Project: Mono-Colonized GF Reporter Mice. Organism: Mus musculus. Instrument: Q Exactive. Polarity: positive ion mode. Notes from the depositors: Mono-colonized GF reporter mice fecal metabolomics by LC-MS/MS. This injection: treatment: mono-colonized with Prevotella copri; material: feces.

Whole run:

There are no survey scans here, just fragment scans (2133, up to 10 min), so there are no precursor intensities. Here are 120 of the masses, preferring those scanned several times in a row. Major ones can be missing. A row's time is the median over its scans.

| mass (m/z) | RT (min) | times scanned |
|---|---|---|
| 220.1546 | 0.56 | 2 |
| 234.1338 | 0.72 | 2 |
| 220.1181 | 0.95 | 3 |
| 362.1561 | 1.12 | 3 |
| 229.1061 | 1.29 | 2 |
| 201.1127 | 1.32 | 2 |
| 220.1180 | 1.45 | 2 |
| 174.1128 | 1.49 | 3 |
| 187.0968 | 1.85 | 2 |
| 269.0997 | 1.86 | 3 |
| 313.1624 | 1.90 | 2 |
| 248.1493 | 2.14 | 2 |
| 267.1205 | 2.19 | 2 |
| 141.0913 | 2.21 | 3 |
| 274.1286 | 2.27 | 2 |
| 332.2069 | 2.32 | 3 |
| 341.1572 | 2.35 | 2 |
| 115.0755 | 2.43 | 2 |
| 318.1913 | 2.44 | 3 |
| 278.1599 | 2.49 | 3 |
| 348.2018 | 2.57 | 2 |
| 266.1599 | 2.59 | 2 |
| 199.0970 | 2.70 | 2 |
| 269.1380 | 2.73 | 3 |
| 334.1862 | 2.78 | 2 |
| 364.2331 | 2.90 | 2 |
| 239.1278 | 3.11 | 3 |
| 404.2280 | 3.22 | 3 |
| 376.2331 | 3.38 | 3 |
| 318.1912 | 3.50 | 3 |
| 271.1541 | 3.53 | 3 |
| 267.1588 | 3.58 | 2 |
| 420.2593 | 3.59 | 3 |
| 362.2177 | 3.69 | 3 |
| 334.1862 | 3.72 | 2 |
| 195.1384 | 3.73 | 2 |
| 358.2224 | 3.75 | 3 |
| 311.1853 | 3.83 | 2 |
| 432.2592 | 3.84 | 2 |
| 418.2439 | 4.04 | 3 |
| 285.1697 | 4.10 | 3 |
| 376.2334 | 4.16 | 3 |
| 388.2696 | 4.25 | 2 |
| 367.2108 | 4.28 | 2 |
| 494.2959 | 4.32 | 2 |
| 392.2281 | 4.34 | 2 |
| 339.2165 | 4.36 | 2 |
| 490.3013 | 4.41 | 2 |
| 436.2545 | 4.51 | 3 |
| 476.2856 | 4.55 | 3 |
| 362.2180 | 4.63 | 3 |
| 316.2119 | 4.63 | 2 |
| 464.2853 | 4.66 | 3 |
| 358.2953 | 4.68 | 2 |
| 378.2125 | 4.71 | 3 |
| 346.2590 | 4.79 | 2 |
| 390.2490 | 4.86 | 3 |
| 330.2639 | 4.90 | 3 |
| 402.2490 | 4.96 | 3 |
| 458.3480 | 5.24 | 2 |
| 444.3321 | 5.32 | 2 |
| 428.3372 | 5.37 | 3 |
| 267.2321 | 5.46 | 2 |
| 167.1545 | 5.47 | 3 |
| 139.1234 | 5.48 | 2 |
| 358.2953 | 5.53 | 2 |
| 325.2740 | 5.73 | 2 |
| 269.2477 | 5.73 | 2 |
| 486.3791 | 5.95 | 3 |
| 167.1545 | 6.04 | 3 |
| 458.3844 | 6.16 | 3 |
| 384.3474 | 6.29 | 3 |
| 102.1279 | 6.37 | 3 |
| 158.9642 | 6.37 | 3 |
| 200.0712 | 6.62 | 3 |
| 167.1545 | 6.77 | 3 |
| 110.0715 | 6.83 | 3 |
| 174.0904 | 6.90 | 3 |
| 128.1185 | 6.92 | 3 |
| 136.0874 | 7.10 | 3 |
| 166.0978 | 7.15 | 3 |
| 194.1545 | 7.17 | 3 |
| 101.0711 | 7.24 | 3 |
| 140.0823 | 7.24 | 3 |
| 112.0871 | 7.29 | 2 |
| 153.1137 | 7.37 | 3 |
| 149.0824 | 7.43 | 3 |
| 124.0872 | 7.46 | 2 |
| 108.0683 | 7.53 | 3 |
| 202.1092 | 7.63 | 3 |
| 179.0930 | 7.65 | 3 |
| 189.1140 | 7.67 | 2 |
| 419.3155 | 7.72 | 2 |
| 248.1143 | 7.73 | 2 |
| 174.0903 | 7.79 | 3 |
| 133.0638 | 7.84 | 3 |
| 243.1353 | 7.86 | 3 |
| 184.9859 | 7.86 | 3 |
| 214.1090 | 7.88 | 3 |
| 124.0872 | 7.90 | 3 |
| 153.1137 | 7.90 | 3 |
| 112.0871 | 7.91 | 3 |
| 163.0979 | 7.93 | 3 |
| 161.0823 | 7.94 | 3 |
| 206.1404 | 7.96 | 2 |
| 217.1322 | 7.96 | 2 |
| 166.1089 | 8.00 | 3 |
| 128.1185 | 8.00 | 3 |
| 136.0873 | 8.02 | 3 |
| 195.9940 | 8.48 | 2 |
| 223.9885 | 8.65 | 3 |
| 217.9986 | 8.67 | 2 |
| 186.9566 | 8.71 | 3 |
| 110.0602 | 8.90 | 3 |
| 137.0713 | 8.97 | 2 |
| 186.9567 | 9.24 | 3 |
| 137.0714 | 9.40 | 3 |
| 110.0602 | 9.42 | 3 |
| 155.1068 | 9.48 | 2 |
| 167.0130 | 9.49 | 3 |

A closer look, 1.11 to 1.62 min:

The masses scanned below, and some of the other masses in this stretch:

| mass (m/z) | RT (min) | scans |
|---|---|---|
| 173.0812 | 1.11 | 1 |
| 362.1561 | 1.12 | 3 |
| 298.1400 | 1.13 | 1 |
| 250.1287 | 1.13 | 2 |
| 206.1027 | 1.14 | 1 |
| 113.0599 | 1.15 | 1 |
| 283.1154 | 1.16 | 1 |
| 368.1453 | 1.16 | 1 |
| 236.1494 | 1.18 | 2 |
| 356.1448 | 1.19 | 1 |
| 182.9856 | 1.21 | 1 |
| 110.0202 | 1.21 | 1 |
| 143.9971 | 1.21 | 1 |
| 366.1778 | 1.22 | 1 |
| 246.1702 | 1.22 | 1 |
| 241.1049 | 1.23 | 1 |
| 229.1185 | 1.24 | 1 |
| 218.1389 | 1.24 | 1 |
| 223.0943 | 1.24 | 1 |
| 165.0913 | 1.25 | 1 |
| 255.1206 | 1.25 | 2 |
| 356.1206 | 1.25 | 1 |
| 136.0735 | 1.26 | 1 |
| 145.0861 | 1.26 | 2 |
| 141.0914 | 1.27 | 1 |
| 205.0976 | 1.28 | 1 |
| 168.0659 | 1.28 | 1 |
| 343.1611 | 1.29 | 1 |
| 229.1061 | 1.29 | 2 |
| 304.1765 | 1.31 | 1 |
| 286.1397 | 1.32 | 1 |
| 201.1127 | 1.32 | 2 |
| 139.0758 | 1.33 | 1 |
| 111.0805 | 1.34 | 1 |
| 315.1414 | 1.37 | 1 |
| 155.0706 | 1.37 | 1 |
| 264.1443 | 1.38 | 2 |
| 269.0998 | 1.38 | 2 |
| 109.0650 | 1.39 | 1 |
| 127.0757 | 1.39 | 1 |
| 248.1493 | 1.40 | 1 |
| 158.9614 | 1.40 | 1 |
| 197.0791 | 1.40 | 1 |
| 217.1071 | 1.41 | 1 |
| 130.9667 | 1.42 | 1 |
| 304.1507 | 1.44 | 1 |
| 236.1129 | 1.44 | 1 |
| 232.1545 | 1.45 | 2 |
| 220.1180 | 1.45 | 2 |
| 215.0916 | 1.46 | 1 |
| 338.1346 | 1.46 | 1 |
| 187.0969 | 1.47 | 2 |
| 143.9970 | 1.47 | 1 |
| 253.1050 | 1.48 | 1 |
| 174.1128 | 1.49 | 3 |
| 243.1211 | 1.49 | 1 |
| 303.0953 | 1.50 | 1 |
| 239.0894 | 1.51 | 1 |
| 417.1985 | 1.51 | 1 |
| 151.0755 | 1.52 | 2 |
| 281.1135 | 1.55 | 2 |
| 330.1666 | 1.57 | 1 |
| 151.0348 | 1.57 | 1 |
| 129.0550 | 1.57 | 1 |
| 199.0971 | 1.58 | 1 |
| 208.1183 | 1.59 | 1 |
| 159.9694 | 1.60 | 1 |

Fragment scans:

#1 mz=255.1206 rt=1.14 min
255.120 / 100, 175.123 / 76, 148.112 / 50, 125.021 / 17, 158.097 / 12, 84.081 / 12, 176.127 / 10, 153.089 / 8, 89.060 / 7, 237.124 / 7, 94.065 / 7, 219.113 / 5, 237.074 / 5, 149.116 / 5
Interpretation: Low-mass fragments fit 158.097 C11H12N+, 148.112 C10H14N+, 94.065 C6H8N+, 89.060 C4H9O2+, 84.081 C5H10N+.

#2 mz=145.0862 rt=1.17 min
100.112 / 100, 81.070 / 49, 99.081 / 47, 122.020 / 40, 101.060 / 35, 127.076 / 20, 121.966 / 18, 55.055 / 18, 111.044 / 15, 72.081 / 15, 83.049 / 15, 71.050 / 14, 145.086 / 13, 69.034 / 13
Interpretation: Likely formula C7H12O3 ([M+H]+, ion C7H13O3+).
Peak assignments: 145.086: C7H13O3+ precursor; 127.076: C7H11O2+ (loss of H2O); 111.044: C6H7O2+; 101.060: C5H9O2+ (loss of C2H4O); 99.081: C6H11O+ (loss of CH2O2); 83.049: C5H7O+ (loss of C2H6O2); 81.070: C6H9+ (loss of CH2O2 + H2O); 71.050: C4H7O+ (loss of C3H6O2); 69.034: C4H5O+ (loss of C3H8O2); 55.055: C4H7+ (loss of C3H6O3)

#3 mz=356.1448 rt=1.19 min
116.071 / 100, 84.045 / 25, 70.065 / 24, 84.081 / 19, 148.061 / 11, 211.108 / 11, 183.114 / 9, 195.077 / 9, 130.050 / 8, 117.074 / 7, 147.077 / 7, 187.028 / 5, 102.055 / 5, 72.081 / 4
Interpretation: Ion formula C15H22N3O7+; adduct and structure open.
Possible structures (probability): Glu-Glu-Pro, NC(CCC(=O)O)C(=O)NC(CCC(=O)O)C(=O)N1CCCC1C(=O)O as [M+H-H2O]+: 18%; O=C(O)CCC(NC(=O)C1CCC(=O)N1)C(=O)N1CCCC1C(=O)O as [M+H]+ (in silico): 13%; none of these: 69%
Peak assignments: 211.108: C10H15N2O3+ (loss of C5H7NO4); 195.077: C9H11N2O3+ (loss of C6H11NO4); 183.114: C9H15N2O2+ (loss of C6H7NO5); 148.061: C5H10NO4+; 147.077: C5H11N2O3+; 130.050: C5H8NO3+; 116.071: C5H10NO2+; 102.055: C4H8NO2+; 84.081: C5H10N+; 84.045: C4H6NO+; 72.081: C4H10N+; 70.065: C4H8N+

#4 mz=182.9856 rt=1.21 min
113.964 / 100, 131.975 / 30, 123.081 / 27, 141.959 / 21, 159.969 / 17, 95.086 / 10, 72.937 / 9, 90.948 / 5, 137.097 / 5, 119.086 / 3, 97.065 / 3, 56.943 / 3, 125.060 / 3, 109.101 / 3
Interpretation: Reads as inorganic or metal-containing ion.

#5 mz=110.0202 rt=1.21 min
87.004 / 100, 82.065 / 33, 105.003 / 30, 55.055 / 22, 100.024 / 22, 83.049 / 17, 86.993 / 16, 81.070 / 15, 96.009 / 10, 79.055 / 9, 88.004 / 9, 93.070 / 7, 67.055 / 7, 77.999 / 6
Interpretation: Reads as inorganic or metal-containing ion.

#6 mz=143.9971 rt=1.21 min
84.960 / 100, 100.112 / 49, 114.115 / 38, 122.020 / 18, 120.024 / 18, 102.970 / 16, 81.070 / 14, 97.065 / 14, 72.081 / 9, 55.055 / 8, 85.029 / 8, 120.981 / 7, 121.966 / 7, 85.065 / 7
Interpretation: Unassigned.

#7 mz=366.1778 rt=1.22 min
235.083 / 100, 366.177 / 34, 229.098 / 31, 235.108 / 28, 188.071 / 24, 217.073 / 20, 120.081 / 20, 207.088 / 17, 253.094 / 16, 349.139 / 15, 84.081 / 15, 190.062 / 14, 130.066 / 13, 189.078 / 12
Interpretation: Low-mass fragments fit 130.066 C9H8N+, 120.081 C8H10N+, 84.081 C5H10N+.

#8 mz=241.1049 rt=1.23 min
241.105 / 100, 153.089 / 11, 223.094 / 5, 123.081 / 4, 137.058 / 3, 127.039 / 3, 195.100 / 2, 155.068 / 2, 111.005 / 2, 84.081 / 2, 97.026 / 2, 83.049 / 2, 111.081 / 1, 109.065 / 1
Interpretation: Losses from the precursor: H2O to 223.094, CH2O2 to 195.100. Low-mass fragments fit 111.081 C7H11O+, 84.081 C5H10N+, 83.049 C5H7O+.

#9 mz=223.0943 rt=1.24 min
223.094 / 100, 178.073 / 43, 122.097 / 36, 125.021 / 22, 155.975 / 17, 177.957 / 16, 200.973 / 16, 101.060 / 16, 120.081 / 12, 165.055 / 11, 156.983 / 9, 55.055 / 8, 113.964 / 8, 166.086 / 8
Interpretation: Losses from the precursor: CH3NO to 178.073. Low-mass fragments fit 120.081 C8H10N+, 101.060 C5H9O2+, 55.055 C4H7+.

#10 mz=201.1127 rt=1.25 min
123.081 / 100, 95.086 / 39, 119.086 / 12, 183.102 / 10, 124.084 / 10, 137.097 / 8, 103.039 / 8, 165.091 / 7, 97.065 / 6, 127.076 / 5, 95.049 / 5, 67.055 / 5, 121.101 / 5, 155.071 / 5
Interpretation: Likely formula C10H16O4 ([M+H]+, ion C10H17O4+).
Peak assignments: 183.102: C10H15O3+ (loss of H2O); 165.091: C10H13O2+ (loss of 2 H2O); 155.071: C8H11O3+ (loss of C2H6O); 127.076: C7H11O2+ (loss of C3H6O2); 119.086: C9H11+; 103.039: C4H7O3+ (loss of C6H10O); 97.065: C6H9O+ (loss of C4H8O3); 95.086: C7H11+ (loss of C3H6O4); 95.049: C6H7O+ (loss of C4H10O3); 67.055: C5H7+ (loss of C5H10O4)

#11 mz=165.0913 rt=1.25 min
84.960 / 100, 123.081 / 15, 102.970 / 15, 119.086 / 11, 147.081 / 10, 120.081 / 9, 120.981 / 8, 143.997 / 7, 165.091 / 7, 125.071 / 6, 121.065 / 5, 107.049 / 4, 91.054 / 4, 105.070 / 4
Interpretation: Ion formula C10H13O2+; adduct and structure open. Some main peaks are unassigned, so the spectrum may be mixed.

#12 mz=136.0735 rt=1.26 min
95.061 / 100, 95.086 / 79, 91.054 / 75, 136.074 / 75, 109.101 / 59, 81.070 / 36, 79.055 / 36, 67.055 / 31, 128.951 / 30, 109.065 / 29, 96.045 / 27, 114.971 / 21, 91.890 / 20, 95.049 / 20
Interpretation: Low-mass fragments fit 95.061 C5H7N2+, 81.070 C6H9+, 67.055 C5H7+.

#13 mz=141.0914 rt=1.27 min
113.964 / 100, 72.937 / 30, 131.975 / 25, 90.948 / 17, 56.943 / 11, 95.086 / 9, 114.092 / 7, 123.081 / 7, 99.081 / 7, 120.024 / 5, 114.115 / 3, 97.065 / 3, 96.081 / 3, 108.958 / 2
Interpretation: Likely formula C8H12O2 ([M+H]+, ion C8H13O2+). Some main peaks are unassigned, so the spectrum may be mixed.

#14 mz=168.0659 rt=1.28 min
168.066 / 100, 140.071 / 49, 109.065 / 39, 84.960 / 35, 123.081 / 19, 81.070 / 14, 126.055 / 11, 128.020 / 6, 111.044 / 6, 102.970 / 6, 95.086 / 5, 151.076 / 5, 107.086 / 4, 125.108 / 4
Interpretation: Likely formula C8H9NO3 ([M+H]+, ion C8H10NO3+).
Peak assignments: 168.066: C8H10NO3+ precursor; 140.071: C7H10NO2+ (loss of CO); 126.055: C6H8NO2+ (loss of C2H2O); 111.044: C6H7O2+ (loss of C2H3NO); 109.065: C7H9O+ (loss of CHNO2); 81.070: C6H9+ (loss of C2HNO3)

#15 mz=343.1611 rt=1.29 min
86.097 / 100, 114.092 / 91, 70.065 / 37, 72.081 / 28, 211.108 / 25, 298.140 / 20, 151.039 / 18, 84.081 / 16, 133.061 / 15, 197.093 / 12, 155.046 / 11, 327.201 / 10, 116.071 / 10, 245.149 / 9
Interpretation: Ion formula probably C14H23N4O6+.
Possible structures for C14H22N4O6 [M+H]+ (probability): C=C(NC(=O)C(CC(C)C)NC=O)C(=O)NC(CC(=O)O)C(N)=O (in silico): 11%; none of these: 89%
Peak assignments: 298.140: C13H20N3O5+ (loss of CH3NO); 245.149: C11H21N2O4+ (loss of C3H2N2O2); 211.108: C10H15N2O3+ (loss of C4H8N2O3); 197.093: C9H13N2O3+ (loss of C5H10N2O3); 155.046: C6H7N2O3+ (loss of C8H16N2O3); 151.039: C8H7O3+ (loss of C6H16N4O3); 133.061: C4H9N2O3+; 116.071: C5H10NO2+; 114.092: C6H12NO+; 86.097: C5H12N+; 84.081: C5H10N+; 72.081: C4H10N+; 70.065: C4H8N+

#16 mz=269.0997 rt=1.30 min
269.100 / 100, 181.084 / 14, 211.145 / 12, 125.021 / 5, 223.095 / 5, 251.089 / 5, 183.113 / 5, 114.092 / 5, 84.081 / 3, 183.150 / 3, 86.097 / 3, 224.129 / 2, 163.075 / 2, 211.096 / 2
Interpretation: Losses from the precursor: H2O to 251.089, CH2O2 to 223.095. Low-mass fragments fit 114.092 C6H12NO+, 86.097 C5H12N+, 84.081 C5H10N+.

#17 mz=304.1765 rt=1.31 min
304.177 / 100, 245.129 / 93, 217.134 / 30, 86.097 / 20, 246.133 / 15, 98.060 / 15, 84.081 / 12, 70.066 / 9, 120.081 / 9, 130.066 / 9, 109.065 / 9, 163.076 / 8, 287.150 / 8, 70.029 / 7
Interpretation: Ion formula probably C15H22N5O2+.
Possible structures for C15H21N5O2 [M+H]+ (probability): N=C(N)NCCCC1NC(=O)C(Cc2ccccc2)NC1=O: 37%; none of these: 63%
Peak assignments: 304.177: C15H22N5O2+ precursor; 287.150: C15H19N4O2+ (loss of NH3); 245.129: C14H17N2O2+ (loss of CH5N3); 217.134: C13H17N2O+ (loss of C2H5N3O); 163.076: C10H11O2+ (loss of C5H11N5); 130.066: C9H8N+ (loss of C6H14N4O2); 120.081: C8H10N+ (loss of C7H12N4O2); 109.065: C7H9O+ (loss of C8H13N5O); 98.060: C5H8NO+; 86.097: C5H12N+; 84.081: C5H10N+; 70.066: C4H8N+; 70.029: C3H4NO+

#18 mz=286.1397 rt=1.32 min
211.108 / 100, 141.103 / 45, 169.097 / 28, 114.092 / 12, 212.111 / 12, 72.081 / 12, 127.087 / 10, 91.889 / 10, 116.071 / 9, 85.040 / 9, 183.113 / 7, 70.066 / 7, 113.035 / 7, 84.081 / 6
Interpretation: Likely formula C12H19N3O5 ([M+H]+, ion C12H20N3O5+).
Possible structures for C12H19N3O5 [M+H]+ (probability): CC(C)CC1NC(=O)C(CC(=O)NCC(=O)O)NC1=O (in silico): 14%; none of these: 86%
Peak assignments: 211.108: C10H15N2O3+ (loss of C2H5NO2); 183.113: C9H15N2O2+ (loss of C3H5NO3); 169.097: C8H13N2O2+ (loss of C4H7NO3); 141.103: C7H13N2O+ (loss of C5H7NO4); 127.087: C6H11N2O+ (loss of C6H9NO4); 116.071: C5H10NO2+ (loss of C7H10N2O3); 114.092: C6H12NO+ (loss of C6H8N2O4); 113.035: C4H5N2O2+ (loss of C8H15NO3); 85.040: C3H5N2O+; 84.081: C5H10N+; 72.081: C4H10N+; 70.066: C4H8N+

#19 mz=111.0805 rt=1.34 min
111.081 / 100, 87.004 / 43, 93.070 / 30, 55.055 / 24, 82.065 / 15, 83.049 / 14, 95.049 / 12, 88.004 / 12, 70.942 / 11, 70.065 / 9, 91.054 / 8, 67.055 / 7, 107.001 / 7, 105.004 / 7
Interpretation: Losses from the precursor: H2O to 93.070, C2H4 to 83.049. Low-mass fragments fit 93.070 C7H9+, 83.049 C5H7O+, 82.065 C5H8N+, 70.065 C4H8N+, 67.055 C5H7+, 55.055 C4H7+.

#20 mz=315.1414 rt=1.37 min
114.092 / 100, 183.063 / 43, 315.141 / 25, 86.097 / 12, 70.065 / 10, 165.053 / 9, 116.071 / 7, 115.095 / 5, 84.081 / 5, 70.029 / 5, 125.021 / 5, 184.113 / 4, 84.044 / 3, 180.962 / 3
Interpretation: Low-mass fragments fit 116.071 C5H10NO2+, 114.092 C6H12NO+, 86.097 C5H12N+, 84.081 C5H10N+, 70.065 C4H8N+, 70.029 C3H4NO+.

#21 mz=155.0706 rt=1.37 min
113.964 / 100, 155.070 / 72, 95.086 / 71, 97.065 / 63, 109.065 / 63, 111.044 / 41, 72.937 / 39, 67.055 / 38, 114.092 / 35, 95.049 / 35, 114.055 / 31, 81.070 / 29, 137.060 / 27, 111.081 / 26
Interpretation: Likely formula C8H10O3 ([M+H]+, ion C8H11O3+).
Peak assignments: 155.070: C8H11O3+ precursor; 137.060: C8H9O2+ (loss of H2O); 111.081: C7H11O+ (loss of CO2); 111.044: C6H7O2+ (loss of C2H4O); 109.065: C7H9O+ (loss of CH2O2); 97.065: C6H9O+ (loss of C2H2O2); 95.049: C6H7O+ (loss of C2H4O2); 81.070: C6H9+ (loss of C2H2O3); 67.055: C5H7+ (loss of C3H4O3)

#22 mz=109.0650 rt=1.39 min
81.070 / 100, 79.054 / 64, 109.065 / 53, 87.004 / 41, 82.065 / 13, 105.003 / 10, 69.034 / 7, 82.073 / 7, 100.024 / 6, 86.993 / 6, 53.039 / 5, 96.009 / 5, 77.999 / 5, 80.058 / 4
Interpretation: Ion formula C7H9O+; adduct and structure open. This ion alone may not settle the call.
Peak assignments: 109.065: C7H9O+ precursor; 81.070: C6H9+ (loss of CO); 79.054: C6H7+ (loss of CH2O); 69.034: C4H5O+ (loss of C3H4); 53.039: C4H5+ (loss of C3H4O)

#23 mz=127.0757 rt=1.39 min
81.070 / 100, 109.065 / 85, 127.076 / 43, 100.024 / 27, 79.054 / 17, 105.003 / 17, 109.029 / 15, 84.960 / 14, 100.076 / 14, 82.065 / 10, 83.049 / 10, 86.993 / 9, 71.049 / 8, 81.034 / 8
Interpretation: Likely formula C7H10O2 ([M+H]+, ion C7H11O2+).
Peak assignments: 127.076: C7H11O2+ precursor; 109.065: C7H9O+ (loss of H2O); 83.049: C5H7O+ (loss of C2H4O); 81.070: C6H9+ (loss of CH2O2); 81.034: C5H5O+ (loss of C2H6O); 79.054: C6H7+ (loss of CH4O2); 71.049: C4H7O+ (loss of C3H4O)

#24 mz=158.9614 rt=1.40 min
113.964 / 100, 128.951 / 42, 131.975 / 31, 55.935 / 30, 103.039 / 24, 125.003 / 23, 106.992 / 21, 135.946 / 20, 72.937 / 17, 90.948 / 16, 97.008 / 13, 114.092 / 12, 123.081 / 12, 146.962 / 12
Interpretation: Reads as salt cluster ion.

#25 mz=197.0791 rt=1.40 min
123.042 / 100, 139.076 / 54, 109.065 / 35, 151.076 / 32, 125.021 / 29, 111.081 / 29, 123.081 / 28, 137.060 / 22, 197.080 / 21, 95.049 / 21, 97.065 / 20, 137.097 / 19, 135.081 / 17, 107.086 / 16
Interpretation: Ion formula probably C8H14NaO4+. This spectrum alone may not be enough to confirm it.
Peak assignments: 197.080: C8H14NaO4+ precursor; 139.076: C8H11O2+; 137.060: C8H9O2+; 125.021: C4H6NaO3+ (loss of C4H8O); 123.042: C5H8NaO2+ (loss of C3H6O2); 111.081: C7H11O+ (loss of CH3NaO3); 109.065: C7H9O+; 97.065: C6H9O+ (loss of C2H5NaO3); 95.049: C6H7O+

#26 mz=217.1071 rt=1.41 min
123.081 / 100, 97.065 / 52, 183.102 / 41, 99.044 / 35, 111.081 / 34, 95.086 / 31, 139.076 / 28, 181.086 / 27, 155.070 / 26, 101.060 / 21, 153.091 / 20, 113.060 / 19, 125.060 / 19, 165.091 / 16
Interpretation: Likely formula C10H16O5 ([M+H]+, ion C10H17O5+).
Peak assignments: 181.086: C10H13O3+ (loss of 2 H2O); 155.070: C8H11O3+ (loss of C2H6O2); 153.091: C9H13O2+ (loss of CH2O2 + H2O); 139.076: C8H11O2+ (loss of C2H6O3); 125.060: C7H9O2+ (loss of C3H8O3); 113.060: C6H9O2+ (loss of C4H8O3); 111.081: C7H11O+ (loss of C3H6O4); 101.060: C5H9O2+ (loss of C5H8O3); 99.044: C5H7O2+ (loss of C5H10O3); 97.065: C6H9O+ (loss of C4H8O4); 95.086: C7H11+ (loss of C3H6O5)

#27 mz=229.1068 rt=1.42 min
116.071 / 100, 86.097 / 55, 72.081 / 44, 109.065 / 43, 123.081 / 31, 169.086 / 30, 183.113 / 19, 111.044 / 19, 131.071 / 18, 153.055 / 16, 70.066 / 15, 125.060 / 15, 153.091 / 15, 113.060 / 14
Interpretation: Losses from the precursor: C2H4O2 to 169.086. Low-mass fragments fit 153.055 C8H9O3+, 131.071 C6H11O3+, 125.060 C7H9O2+, 113.060 C6H9O2+, 111.044 C6H7O2+, 109.065 C7H9O+, 86.097 C5H12N+, 72.081 C4H10N+, 70.066 C4H8N+.

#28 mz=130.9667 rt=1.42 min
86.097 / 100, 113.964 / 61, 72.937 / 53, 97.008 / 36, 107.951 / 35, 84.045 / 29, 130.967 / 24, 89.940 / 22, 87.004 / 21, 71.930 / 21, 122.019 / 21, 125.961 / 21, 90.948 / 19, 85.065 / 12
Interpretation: Probably not a sample metabolite as such: iron adduct ion, FeC2H5NO2+.

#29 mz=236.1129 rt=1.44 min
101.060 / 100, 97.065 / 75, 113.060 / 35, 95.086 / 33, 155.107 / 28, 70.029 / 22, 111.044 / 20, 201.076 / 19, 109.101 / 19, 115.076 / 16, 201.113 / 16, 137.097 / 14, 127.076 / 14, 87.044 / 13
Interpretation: Ion formula C9H18NO6+; adduct and structure open.
Peak assignments: 201.076: C9H13O5+ (loss of H2O + NH3); 127.076: C7H11O2+ (loss of C2H7NO4); 115.076: C6H11O2+ (loss of C3H7NO4); 113.060: C6H9O2+ (loss of C3H9NO4); 111.044: C6H7O2+; 109.101: C8H13+ (loss of CH5NO6); 101.060: C5H9O2+ (loss of C4H9NO4); 97.065: C6H9O+ (loss of C3H9NO5); 95.086: C7H11+ (loss of C2H7NO6); 87.044: C4H7O2+ (loss of C5H11NO4)

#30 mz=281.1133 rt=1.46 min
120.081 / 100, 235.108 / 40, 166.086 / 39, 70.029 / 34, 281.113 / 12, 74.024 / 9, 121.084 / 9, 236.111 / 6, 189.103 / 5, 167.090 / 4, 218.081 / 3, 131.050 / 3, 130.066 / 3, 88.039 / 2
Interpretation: [M+H]+ of C13H16N2O5; best candidate, uncertain: beta-aspartyl-phenylalanine, NC(CC(=O)NC(Cc1ccccc1)C(=O)O)C(=O)O.
Possible structures for C13H16N2O5 [M+H]+ (probability): beta-aspartyl-phenylalanine, NC(CC(=O)NC(Cc1ccccc1)C(=O)O)C(=O)O: 62%; Asp-Phe, NC(CC(=O)O)C(=O)NC(Cc1ccccc1)C(=O)O: 5%; none of these: 33%
Peak assignments: 281.113: C13H17N2O5+ precursor; 235.108: C12H15N2O3+ (loss of CH2O2); 189.103: C11H13N2O+ (loss of C2H4O4); 166.086: C9H12NO2+ (loss of C4H5NO3); 120.081: C8H10N+ (loss of C5H7NO5); 74.024: C2H4NO2+; 70.029: C3H4NO+

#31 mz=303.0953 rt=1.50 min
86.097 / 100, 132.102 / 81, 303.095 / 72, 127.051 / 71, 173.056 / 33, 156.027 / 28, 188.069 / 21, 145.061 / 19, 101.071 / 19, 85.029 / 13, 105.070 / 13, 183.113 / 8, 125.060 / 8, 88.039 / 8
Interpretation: Elutes with scan 30, and the two masses fit one molecule, C13H16N2O5, as [M+H]+ there and [M+Na]+ here. Without that clue: [M+Na]+ of C13H16N2O5; a weak lead is Asp-Phe, NC(CC(=O)O)C(=O)NC(Cc1ccccc1)C(=O)O or something close to it. Class: Carboxylic acids and derivatives.
Peak assignments: 303.095: C13H16N2NaO5+ precursor; 188.069: C9H11NNaO2+ (loss of C4H5NO3); 183.113: C9H15N2O2+ (loss of C4HNaO3); 173.056: C6H9N2O4+ (loss of C7H7NaO); 156.027: C4H7NNaO4+ (loss of C9H9NO); 145.061: C5H9N2O3+ (loss of C8H7NaO2); 127.051: C5H7N2O2+ (loss of C8H9NaO3); 125.060: C7H9O2+ (loss of C6H7N2NaO3); 105.070: C8H9+ (loss of C5H7N2NaO5); 101.071: C4H9N2O+; 88.039: C3H6NO2+; 86.097: C5H12N+; 85.029: C4H5O2+

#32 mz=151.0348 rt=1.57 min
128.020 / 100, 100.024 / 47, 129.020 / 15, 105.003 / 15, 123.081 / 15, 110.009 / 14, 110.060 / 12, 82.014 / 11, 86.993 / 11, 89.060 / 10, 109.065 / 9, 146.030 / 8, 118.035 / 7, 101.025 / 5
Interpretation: Probably not a sample metabolite as such: magnesium adduct ion, MgC5H7N2O2+.

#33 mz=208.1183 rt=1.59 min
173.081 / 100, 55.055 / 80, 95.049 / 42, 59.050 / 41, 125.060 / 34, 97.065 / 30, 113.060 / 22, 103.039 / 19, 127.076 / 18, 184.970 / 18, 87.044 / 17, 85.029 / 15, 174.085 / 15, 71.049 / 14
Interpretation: Likely formula C8H14O5 ([M+NH4]+, ion C8H18NO5+).
Peak assignments: 173.081: C8H13O4+ (loss of H2O + NH3); 127.076: C7H11O2+; 125.060: C7H9O2+; 113.060: C6H9O2+; 103.039: C4H7O3+ (loss of C4H11NO2); 97.065: C6H9O+; 95.049: C6H7O+; 87.044: C4H7O2+ (loss of C4H11NO3); 85.029: C4H5O2+; 71.049: C4H7O+ (loss of C4H11NO4); 59.050: C3H7O+ (loss of C5H11NO4); 55.055: C4H7+ (loss of C4H11NO5)

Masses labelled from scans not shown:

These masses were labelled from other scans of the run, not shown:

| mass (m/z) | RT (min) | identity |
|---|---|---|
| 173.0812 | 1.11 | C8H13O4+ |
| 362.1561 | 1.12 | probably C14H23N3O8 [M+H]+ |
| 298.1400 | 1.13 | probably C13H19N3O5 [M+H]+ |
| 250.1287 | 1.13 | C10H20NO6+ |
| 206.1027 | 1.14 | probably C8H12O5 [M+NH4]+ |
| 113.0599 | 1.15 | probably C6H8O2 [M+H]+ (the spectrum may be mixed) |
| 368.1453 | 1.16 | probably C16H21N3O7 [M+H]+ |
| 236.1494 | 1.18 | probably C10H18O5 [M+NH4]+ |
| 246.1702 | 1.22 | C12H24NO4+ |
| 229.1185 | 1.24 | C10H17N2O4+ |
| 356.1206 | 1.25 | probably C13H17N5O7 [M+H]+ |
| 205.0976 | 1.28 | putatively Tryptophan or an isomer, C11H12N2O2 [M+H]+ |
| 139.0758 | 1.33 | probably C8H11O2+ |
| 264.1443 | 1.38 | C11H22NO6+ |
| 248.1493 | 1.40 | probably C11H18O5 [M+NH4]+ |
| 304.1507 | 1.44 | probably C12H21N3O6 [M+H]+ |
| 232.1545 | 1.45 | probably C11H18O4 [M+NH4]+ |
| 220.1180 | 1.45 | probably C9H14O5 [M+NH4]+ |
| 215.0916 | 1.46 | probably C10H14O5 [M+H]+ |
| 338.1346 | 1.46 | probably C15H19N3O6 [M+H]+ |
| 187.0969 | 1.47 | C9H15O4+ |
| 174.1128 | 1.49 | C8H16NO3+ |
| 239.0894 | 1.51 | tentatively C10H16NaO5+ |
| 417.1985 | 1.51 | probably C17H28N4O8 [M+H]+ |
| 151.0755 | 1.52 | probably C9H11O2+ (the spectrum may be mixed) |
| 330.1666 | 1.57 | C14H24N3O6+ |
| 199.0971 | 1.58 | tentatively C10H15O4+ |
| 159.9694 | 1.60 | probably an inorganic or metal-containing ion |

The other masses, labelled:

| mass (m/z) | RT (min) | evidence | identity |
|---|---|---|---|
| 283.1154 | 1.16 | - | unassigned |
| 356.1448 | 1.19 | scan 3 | C15H22N3O7+ |
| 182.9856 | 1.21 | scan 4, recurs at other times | probably an inorganic or metal-containing ion (perhaps background, or a peak's tail) |
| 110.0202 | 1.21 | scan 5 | probably an inorganic or metal-containing ion |
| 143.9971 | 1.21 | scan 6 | unassigned |
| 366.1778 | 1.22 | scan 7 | unassigned |
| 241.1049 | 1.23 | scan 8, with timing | probably [M+Na]+ of the molecule that gives 236.1494 (C10H18O5) |
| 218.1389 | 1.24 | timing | probably [M+NH4]+ of the molecule that gives 201.1127 (C10H16O4) |
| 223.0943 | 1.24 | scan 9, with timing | probably [M+Na]+ of the molecule that gives 201.1127 (C10H16O4) |
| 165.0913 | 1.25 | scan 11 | probably C10H13O2+ (the spectrum may be mixed) |
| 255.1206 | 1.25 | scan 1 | unassigned |
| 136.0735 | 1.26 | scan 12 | unassigned |
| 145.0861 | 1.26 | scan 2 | probably C7H12O3 [M+H]+ |
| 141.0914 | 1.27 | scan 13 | probably C8H12O2 [M+H]+ (the spectrum may be mixed) |
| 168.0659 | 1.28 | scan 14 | probably C8H9NO3 [M+H]+ |
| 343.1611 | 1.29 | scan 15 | tentatively C14H23N4O6+ |
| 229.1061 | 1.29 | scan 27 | unassigned |
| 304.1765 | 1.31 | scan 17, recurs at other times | tentatively C15H22N5O2+ (perhaps background, or a peak's tail) |
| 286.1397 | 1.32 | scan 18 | probably C12H19N3O5 [M+H]+ |
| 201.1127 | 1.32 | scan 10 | probably C10H16O4 [M+H]+ |
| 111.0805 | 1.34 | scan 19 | unassigned |
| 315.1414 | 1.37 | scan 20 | unassigned |
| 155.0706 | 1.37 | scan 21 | probably C8H10O3 [M+H]+ |
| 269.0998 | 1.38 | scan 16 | unassigned |
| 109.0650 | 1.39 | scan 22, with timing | probably [M+H-H2O]+ of the molecule that gives 127.0757 (C7H10O2) |
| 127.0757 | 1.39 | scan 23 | probably C7H10O2 [M+H]+ |
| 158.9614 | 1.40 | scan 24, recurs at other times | probably a salt cluster ion (perhaps background, or a peak's tail) |
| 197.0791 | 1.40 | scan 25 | tentatively C8H14NaO4+ |
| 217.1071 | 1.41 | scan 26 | probably C10H16O5 [M+H]+ |
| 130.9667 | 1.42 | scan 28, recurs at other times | probably an iron adduct ion (perhaps background, or a peak's tail) |
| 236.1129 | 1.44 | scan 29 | C9H18NO6+ |
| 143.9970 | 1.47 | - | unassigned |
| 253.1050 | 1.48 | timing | probably [M+Na]+ of the molecule that gives 248.1493 (C11H18O5) |
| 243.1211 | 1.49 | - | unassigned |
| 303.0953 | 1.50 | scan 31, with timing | tentatively Asp-Phe or an isomer, C13H16N2O5 [M+Na]+, though it may just be [M+Na]+ of the molecule that gives 281.1135 (tentatively beta-aspartyl-phenylalanine) |
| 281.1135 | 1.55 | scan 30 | tentatively beta-aspartyl-phenylalanine, C13H16N2O5 [M+H]+ |
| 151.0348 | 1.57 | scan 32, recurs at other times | probably a magnesium adduct ion (perhaps background, or a peak's tail) |
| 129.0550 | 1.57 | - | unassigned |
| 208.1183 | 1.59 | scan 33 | probably C8H14O5 [M+NH4]+ |

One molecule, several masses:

- At 1.18 min, 2 masses probably come from one molecule, C10H18O5: 236.1494 [M+NH4]+ and 241.1049 [M+Na]+.
- At 1.32 min, 3 masses probably come from one molecule, C10H16O4: 201.1127 [M+H]+, 223.0943 [M+Na]+ and 218.1389 [M+NH4]+.
- At 1.39 min, 2 masses probably come from one molecule, C7H10O2: 127.0757 [M+H]+ and 109.0650 [M+H-H2O]+.
- At 1.40 min, 2 masses probably come from one molecule, C11H18O5: 248.1493 [M+NH4]+ and 253.1050 [M+Na]+.